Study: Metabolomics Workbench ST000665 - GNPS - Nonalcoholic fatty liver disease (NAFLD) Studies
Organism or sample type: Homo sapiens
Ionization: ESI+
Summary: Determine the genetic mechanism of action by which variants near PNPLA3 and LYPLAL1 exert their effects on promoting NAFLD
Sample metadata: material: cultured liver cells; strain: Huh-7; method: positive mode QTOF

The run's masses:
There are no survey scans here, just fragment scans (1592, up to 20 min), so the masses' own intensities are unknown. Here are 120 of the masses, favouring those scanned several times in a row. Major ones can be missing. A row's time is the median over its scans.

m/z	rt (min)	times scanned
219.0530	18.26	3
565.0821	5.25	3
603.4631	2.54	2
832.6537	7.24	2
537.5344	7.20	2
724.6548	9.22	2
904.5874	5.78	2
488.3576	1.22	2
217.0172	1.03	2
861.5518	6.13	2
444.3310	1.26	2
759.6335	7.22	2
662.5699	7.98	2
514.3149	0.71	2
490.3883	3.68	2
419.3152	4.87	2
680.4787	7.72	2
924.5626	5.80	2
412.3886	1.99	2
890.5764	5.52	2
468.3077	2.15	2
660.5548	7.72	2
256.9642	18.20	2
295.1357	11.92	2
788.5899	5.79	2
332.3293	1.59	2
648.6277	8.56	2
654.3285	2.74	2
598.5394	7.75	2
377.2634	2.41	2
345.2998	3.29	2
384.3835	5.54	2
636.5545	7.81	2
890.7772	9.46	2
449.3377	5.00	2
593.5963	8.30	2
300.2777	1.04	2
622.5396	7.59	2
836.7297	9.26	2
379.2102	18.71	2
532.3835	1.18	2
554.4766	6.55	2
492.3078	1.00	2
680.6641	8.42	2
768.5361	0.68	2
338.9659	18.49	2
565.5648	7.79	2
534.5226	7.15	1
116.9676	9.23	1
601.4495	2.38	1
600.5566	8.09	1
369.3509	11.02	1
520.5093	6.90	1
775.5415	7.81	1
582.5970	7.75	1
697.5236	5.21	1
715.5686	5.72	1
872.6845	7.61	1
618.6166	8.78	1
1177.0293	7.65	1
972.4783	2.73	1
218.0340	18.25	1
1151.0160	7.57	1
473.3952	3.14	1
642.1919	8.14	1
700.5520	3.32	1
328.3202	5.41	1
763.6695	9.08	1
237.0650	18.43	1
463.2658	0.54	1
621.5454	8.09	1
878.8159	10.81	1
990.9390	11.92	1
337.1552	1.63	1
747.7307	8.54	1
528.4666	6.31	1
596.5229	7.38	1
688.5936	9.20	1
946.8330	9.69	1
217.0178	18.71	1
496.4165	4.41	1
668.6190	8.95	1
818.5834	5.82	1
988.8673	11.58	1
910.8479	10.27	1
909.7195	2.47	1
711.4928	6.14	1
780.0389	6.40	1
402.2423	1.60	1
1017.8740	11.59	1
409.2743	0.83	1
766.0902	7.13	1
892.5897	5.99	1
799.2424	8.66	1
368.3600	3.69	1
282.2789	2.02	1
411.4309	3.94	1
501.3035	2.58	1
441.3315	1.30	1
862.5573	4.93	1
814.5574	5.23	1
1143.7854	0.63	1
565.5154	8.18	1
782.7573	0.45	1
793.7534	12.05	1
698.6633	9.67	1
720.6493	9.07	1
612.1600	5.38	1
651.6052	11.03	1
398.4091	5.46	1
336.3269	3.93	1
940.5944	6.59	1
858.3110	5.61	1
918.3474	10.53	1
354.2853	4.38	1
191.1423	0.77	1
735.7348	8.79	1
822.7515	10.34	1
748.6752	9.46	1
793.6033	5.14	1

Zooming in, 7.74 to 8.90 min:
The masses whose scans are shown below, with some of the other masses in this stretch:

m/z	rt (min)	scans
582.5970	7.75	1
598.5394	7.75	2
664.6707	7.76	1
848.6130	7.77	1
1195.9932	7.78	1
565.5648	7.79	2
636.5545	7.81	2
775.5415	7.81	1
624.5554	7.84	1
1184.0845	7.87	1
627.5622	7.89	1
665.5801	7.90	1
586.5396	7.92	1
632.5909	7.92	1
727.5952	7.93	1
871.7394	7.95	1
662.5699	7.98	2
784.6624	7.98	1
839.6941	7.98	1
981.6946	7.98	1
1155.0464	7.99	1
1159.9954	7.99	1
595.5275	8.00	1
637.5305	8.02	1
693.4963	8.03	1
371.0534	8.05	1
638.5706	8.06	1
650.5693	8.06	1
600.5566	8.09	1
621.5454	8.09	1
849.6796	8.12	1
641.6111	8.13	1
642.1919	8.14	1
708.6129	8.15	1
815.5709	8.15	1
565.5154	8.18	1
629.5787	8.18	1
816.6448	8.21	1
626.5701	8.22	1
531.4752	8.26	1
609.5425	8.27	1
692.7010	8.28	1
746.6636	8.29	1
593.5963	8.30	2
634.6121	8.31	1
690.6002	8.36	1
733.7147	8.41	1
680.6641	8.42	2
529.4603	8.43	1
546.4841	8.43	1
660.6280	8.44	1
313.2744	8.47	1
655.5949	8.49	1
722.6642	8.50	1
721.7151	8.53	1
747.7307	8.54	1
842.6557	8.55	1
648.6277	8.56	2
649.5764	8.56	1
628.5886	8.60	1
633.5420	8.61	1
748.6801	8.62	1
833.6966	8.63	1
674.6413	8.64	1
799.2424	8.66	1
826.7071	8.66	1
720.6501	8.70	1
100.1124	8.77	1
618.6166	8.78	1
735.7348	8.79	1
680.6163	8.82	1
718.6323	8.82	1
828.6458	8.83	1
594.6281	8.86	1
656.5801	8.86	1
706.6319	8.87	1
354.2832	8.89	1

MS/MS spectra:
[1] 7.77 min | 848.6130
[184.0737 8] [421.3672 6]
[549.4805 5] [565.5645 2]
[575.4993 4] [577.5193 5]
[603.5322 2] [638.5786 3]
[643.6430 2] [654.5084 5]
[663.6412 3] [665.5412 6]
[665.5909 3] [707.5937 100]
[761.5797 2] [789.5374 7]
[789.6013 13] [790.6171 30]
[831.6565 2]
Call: Precursor loses C2H8NO4P to 707.5937. Ion formula C49H87NO8P+; adduct and structure open.

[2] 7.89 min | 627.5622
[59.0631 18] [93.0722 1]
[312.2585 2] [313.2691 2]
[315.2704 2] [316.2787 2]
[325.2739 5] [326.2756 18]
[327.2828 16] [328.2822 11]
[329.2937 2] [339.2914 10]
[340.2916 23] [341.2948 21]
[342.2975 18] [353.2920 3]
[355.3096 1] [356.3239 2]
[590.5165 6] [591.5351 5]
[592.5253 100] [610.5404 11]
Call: Precursor loses NH3 to 610.5404, H2O + NH3 to 592.5253. No formula scored well. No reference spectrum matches.

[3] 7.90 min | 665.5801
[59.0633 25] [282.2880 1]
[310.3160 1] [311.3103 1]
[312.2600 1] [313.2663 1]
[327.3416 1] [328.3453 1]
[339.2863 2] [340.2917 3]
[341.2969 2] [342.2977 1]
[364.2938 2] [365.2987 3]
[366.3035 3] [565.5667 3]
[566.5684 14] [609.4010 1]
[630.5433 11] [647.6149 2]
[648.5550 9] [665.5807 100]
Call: Precursor loses NH3 to 648.5550, H2O + NH3 to 630.5433. No formula scored well. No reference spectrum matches.

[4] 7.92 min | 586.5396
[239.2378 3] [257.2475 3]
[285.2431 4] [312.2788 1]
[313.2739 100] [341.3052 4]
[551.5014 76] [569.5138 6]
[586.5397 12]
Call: Lipid: DG 16:0_16:0 (C35H68O5, [M+NH4]+). The spectrum gives chain length, not branching or attachment site.

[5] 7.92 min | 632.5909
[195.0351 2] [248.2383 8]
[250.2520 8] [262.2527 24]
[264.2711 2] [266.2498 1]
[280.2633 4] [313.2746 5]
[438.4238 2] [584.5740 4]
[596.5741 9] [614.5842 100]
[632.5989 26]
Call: Precursor loses H2O to 614.5842. Peaks explained: 614.5842 C41H76NO2+, 596.5741 C41H74NO+, 262.2527 C18H32N+, 250.2520 C17H32N+. Likely formula C41H77NO3 ([M+H]+, ion C41H78NO3+). Estimated probability 0.98.

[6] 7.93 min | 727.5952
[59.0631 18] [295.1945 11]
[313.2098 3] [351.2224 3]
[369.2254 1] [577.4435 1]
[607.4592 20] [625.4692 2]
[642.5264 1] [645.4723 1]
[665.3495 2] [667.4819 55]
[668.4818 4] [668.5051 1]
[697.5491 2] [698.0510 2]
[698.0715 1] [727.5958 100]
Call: Ion formula C45H79N2O5+; adduct and structure open. Another ion of the same compound would help confirm this.

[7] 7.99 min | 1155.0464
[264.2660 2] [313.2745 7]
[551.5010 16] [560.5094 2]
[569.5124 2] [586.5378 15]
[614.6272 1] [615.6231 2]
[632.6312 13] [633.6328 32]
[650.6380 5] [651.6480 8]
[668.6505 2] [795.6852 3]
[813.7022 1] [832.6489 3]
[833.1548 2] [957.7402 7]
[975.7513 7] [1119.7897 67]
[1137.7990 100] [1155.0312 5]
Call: Ion formula C70H140NO10+; adduct and structure open. Another ion of the same compound would help confirm this. Some main peaks are unassigned, so the spectrum may be mixed.

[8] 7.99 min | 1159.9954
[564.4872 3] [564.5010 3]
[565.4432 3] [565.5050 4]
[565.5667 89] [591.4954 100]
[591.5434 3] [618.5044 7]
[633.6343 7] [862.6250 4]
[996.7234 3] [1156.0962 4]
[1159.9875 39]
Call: Comes out with scan 4, and together they fit one molecule, C35H68O5, as [M+NH4]+ there and [2M+Na]+ here. That would make the ion C70H136NaO10+.

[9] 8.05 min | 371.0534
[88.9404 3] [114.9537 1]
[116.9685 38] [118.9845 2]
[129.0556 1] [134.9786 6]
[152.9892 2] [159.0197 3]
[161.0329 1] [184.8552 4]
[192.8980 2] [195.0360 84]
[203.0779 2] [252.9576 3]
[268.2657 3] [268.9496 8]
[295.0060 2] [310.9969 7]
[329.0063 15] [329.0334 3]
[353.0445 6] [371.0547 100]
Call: Reads as metal adduct ion. Estimated probability 0.78.

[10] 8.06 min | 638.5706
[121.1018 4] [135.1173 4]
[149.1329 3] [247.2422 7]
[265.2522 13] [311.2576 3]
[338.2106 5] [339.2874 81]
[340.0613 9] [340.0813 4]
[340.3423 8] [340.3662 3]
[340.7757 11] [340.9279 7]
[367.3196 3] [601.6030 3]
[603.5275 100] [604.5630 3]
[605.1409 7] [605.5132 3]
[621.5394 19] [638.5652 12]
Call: Ion formula C39H76NO5+; adduct and structure open. A better scan would help confirm this.

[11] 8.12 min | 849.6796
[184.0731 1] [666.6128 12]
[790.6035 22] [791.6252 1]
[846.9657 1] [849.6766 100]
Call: Ion formula C48H95N2NaO6P+; adduct and structure open.

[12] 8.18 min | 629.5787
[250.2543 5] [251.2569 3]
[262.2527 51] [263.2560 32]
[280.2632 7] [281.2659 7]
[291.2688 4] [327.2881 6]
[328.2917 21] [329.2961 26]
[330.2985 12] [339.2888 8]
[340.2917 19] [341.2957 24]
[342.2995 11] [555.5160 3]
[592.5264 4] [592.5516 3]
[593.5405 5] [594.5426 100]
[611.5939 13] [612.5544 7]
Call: Precursor loses H2O + NH3 to 594.5426. Assigned product ions: 594.5426 C37H72NO4+, 262.2527 C18H32N+. Tentative composition C37H77N2O5+. Estimated probability 0.57.

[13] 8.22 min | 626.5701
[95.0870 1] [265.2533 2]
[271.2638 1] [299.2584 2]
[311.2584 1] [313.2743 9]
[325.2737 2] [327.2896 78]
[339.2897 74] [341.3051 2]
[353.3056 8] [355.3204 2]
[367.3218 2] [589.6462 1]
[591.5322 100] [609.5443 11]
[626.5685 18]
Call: Fragments are those of a diacylglycerol. Mass fits DG 17:0_18:1, C38H72O5, as [M+NH4]+. Double-bond positions are not determined.

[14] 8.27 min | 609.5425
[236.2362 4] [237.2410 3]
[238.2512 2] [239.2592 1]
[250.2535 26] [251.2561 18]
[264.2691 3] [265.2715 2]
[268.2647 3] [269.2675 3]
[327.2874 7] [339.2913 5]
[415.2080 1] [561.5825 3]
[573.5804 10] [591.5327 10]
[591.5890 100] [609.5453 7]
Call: Appears at about the same time as scan 13, and together they fit one molecule, C38H72O5, as [M+NH4]+ there and [M+H]+ here. That would make the ion C38H73O5+.

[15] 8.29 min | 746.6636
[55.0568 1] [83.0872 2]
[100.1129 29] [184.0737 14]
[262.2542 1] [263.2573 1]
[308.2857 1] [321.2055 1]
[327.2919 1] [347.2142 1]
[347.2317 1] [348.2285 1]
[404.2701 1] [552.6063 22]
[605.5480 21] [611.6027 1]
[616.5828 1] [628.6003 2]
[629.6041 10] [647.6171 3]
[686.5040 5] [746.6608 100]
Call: Small ions: 100.1129 C6H14N+. Candidate ion formulas, none certain: C47H88NO5+ 0.60. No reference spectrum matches.

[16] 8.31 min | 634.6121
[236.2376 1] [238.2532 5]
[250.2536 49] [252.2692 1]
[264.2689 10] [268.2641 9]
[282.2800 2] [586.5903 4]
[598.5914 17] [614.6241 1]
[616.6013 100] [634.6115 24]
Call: Precursor loses H2O to 616.6013, 2 H2O to 598.5914. Assigned ions: 616.6013 C41H78NO2+, 598.5914 C41H76NO+, 268.2641 C17H34NO+, 264.2689 C18H34N+, 250.2536 C17H32N+, 238.2532 C16H32N+. Likely formula C41H79NO3 ([M+H]+, ion C41H80NO3+). Estimated probability 0.99.

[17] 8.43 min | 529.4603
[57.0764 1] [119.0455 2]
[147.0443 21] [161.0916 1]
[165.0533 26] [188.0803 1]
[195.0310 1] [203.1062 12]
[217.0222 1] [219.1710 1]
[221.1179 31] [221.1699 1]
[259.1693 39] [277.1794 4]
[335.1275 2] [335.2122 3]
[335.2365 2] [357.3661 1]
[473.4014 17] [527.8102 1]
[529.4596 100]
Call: Precursor loses C4H8 to 473.4014. Fragments: 473.4014 C31H53O3+, 259.1693 C17H23O2+, 221.1179 C13H17O3+, 147.0443 C9H7O2+. Tentatively CCCCCCCCCCCCCCCCCCOC(=O)C=Cc1cc(C(C)(C)C)c(O)c(C(C)(C)C)c1 or a related isomer (C35H60O3, [M+H]+). Estimated probability 0.67.

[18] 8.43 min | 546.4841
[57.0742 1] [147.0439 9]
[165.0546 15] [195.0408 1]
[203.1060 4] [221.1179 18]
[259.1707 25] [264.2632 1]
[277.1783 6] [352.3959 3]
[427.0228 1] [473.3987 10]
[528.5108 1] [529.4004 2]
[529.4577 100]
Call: Elutes with scan 17, and the two masses fit one molecule, C35H60O3, as [M+H]+ there and [M+NH4]+ here. So this ion is probably C35H64NO3+.

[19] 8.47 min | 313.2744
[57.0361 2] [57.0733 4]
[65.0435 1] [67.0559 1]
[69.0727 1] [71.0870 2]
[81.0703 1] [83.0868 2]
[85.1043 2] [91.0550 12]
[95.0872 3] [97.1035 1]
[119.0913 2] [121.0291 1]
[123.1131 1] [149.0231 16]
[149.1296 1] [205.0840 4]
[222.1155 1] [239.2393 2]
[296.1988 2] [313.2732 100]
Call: Tentative composition C19H37O3+. This spectrum alone may not be enough to confirm it.

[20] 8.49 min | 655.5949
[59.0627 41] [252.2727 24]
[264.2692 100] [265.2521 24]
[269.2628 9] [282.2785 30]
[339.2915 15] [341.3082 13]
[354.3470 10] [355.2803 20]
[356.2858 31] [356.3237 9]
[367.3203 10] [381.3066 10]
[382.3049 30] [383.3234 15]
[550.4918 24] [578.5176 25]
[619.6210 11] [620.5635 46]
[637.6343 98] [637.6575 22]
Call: Precursor loses H2O + NH3 to 620.5635. Assigned ions: 620.5635 C39H74NO4+, 282.2785 C18H36NO+, 264.2692 C18H34N+. Tentative composition C39H79N2O5+.

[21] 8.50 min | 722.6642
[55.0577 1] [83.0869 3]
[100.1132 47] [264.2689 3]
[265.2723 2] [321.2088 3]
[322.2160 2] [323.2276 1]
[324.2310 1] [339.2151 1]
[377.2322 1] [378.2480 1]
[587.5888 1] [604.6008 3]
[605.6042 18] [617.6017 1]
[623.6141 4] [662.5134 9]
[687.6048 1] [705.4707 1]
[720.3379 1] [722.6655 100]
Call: Small ions: 100.1132 C6H14N+. Candidate ion formulas, none certain: C45H88NO5+ 0.79. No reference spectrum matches.

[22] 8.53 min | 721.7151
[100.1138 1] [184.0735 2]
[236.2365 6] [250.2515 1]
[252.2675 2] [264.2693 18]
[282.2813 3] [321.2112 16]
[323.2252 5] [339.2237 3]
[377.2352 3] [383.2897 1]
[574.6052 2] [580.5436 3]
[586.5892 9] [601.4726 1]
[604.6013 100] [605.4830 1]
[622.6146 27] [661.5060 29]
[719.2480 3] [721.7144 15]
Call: Candidate ion formulas, none certain: C46H93N2O3+ 0.22. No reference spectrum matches.

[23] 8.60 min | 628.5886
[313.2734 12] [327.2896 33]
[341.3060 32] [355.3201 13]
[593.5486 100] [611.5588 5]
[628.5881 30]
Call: Fragments: 593.5486 C38H73O4+, 327.2896 C20H39O3+. Level 3: DG 35:0 | C38H74O5 | [M+NH4]+.

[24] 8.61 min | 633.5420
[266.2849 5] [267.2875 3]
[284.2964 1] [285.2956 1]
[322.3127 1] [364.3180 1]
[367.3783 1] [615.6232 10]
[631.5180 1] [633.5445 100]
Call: Comes out with scan 23, and together they fit one molecule, C38H74O5, as [M+NH4]+ there and [M+Na]+ here. The ion is then C38H74NaO5+.

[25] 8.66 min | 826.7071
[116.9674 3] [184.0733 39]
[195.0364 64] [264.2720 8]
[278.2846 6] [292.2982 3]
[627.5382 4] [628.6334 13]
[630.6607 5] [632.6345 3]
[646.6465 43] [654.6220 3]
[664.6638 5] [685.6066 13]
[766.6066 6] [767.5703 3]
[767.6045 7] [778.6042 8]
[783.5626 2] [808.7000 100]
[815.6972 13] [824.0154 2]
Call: Precursor loses H2O to 808.7000, C6H12O6 to 646.6465. No formula scored well. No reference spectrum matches.

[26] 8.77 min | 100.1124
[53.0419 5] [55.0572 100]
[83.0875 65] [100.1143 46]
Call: Precursor loses NH3 to 83.0875. Ion formula C6H14N+; adduct and structure open.

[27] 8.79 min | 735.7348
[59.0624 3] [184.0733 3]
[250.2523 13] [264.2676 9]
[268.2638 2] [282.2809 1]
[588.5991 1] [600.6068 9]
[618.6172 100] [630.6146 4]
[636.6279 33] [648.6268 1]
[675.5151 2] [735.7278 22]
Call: Fragment formulas: 636.6279 C41H82NO3+, 618.6172 C41H80NO2+, 250.2523 C17H32N+. A weak lead: Cer 47:2;O2, C47H91NO3, [M+NH4]+. Estimated probability 0.69.

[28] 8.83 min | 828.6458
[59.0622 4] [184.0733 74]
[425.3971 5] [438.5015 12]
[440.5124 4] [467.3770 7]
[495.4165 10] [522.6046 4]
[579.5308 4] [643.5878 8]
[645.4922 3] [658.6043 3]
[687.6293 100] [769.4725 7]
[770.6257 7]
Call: Precursor loses C2H8NO4P to 687.6293. Tentative composition C47H91NO8P+. Estimated probability 0.78. Likely class: Glycerophospholipids.

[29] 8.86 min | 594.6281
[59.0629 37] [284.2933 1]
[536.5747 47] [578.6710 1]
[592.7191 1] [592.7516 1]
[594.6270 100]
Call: Reads as inorganic or metal-containing ion. Estimated probability 0.80.

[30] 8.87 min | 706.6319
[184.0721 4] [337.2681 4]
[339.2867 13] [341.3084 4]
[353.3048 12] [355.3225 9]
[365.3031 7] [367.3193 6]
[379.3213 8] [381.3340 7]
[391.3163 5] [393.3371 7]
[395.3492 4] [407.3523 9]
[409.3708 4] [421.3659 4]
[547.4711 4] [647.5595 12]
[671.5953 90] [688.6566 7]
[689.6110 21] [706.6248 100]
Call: Precursor loses NH3 to 689.6110, H2O + NH3 to 671.5953, C3H9N to 647.5595. Candidate ion formulas, none certain: C44H84NO5+ 0.77. Top candidate: [M+NH4]+ of C44H80O5. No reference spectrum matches. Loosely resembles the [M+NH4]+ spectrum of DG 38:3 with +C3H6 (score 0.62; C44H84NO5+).

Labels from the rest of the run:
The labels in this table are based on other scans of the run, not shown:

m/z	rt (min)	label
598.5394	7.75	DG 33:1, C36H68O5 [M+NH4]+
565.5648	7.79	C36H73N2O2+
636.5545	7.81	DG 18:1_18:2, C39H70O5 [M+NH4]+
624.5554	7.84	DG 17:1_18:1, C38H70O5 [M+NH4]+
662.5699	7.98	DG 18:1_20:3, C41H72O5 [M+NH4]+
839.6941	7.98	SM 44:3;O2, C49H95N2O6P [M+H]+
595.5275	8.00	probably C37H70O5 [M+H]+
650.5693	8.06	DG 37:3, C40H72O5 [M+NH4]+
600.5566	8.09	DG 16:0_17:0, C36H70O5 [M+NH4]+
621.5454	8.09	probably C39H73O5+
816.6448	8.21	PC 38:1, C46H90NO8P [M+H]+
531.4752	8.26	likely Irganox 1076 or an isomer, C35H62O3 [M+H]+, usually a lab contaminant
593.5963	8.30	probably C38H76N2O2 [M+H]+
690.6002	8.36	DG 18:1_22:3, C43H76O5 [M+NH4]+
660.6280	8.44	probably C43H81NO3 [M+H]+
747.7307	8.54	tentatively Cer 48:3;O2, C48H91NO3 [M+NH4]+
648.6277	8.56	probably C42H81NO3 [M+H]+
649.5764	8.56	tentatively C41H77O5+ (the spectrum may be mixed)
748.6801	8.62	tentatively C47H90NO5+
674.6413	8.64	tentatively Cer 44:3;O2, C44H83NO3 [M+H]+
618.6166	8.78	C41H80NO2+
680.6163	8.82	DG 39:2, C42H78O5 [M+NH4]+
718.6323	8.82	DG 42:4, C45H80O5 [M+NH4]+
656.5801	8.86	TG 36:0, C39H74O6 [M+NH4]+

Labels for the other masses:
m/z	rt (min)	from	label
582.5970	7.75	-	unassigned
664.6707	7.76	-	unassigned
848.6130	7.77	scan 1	probably C49H87NO8P+
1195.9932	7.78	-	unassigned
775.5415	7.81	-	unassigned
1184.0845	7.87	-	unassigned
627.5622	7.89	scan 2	unassigned
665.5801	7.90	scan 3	unassigned
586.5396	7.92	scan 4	DG 16:0_16:0, C35H68O5 [M+NH4]+
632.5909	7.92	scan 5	probably C41H77NO3 [M+H]+
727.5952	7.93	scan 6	probably C45H79N2O5+
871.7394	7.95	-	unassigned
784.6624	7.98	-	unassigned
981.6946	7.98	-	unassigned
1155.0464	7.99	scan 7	probably C70H140NO10+ (the spectrum may be mixed)
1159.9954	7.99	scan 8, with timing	probably [2M+Na]+ of the molecule that gives 586.5396 (DG 16:0_16:0)
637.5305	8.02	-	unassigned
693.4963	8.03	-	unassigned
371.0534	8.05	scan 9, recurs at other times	probably a metal adduct ion (perhaps background, or a peak's tail)
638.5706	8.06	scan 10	probably C39H76NO5+
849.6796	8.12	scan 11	probably C48H95N2NaO6P+
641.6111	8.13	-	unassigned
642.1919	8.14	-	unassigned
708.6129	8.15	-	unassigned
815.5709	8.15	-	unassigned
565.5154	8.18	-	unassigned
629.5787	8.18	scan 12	tentatively C37H77N2O5+
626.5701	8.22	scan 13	DG 17:0_18:1, C38H72O5 [M+NH4]+
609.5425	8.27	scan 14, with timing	probably [M+H]+ of the molecule that gives 626.5701 (DG 17:0_18:1)
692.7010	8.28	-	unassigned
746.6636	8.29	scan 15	unassigned
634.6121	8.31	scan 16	probably C41H79NO3 [M+H]+
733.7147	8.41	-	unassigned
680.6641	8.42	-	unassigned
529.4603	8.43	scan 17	tentatively CCCCCCCCCCCCCCCCCCOC(=O)C=Cc1cc(C(C)(C)C)c(O)c(C(C)(C)C)c1 or an isomer, C35H60O3 [M+H]+, usually a lab contaminant
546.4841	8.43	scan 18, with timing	probably [M+NH4]+ of the molecule that gives 529.4603 (C35H60O3), usually a lab contaminant
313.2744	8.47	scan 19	tentatively C19H37O3+
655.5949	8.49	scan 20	tentatively C39H79N2O5+
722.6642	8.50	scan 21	unassigned
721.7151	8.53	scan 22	unassigned
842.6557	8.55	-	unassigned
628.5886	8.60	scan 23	DG 35:0, C38H74O5 [M+NH4]+
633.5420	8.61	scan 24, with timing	probably [M+Na]+ of the molecule that gives 628.5886 (DG 35:0)
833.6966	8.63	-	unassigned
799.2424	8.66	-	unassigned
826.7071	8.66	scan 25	unassigned
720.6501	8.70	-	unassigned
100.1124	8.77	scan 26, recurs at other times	probably C6H14N+ (perhaps background, or a peak's tail)
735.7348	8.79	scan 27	tentatively Cer 47:2;O2, C47H91NO3 [M+NH4]+
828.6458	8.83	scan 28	tentatively C47H91NO8P+
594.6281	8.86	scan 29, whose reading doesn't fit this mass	unassigned
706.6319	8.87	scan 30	unassigned
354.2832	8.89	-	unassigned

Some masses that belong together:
- At 7.92 min, 2 masses probably come from one molecule, DG 16:0_16:0 (C35H68O5): 586.5396 [M+NH4]+ and 1159.9954 [2M+Na]+.
- At 8.22 min, 2 masses probably come from one molecule, DG 17:0_18:1 (C38H72O5): 626.5701 [M+NH4]+ and 609.5425 [M+H]+.
- At 8.43 min, 2 masses probably come from one molecule, tentatively CCCCCCCCCCCCCCCCCCOC(=O)C=Cc1cc(C(C)(C)C)c(O)c(C(C)(C)C)c1 or an isomer (C35H60O3), usually a lab contaminant: 529.4603 [M+H]+ and 546.4841 [M+NH4]+.
- At 8.60 min, 2 masses probably come from one molecule, DG 35:0 (C38H74O5): 628.5886 [M+NH4]+ and 633.5420 [M+Na]+.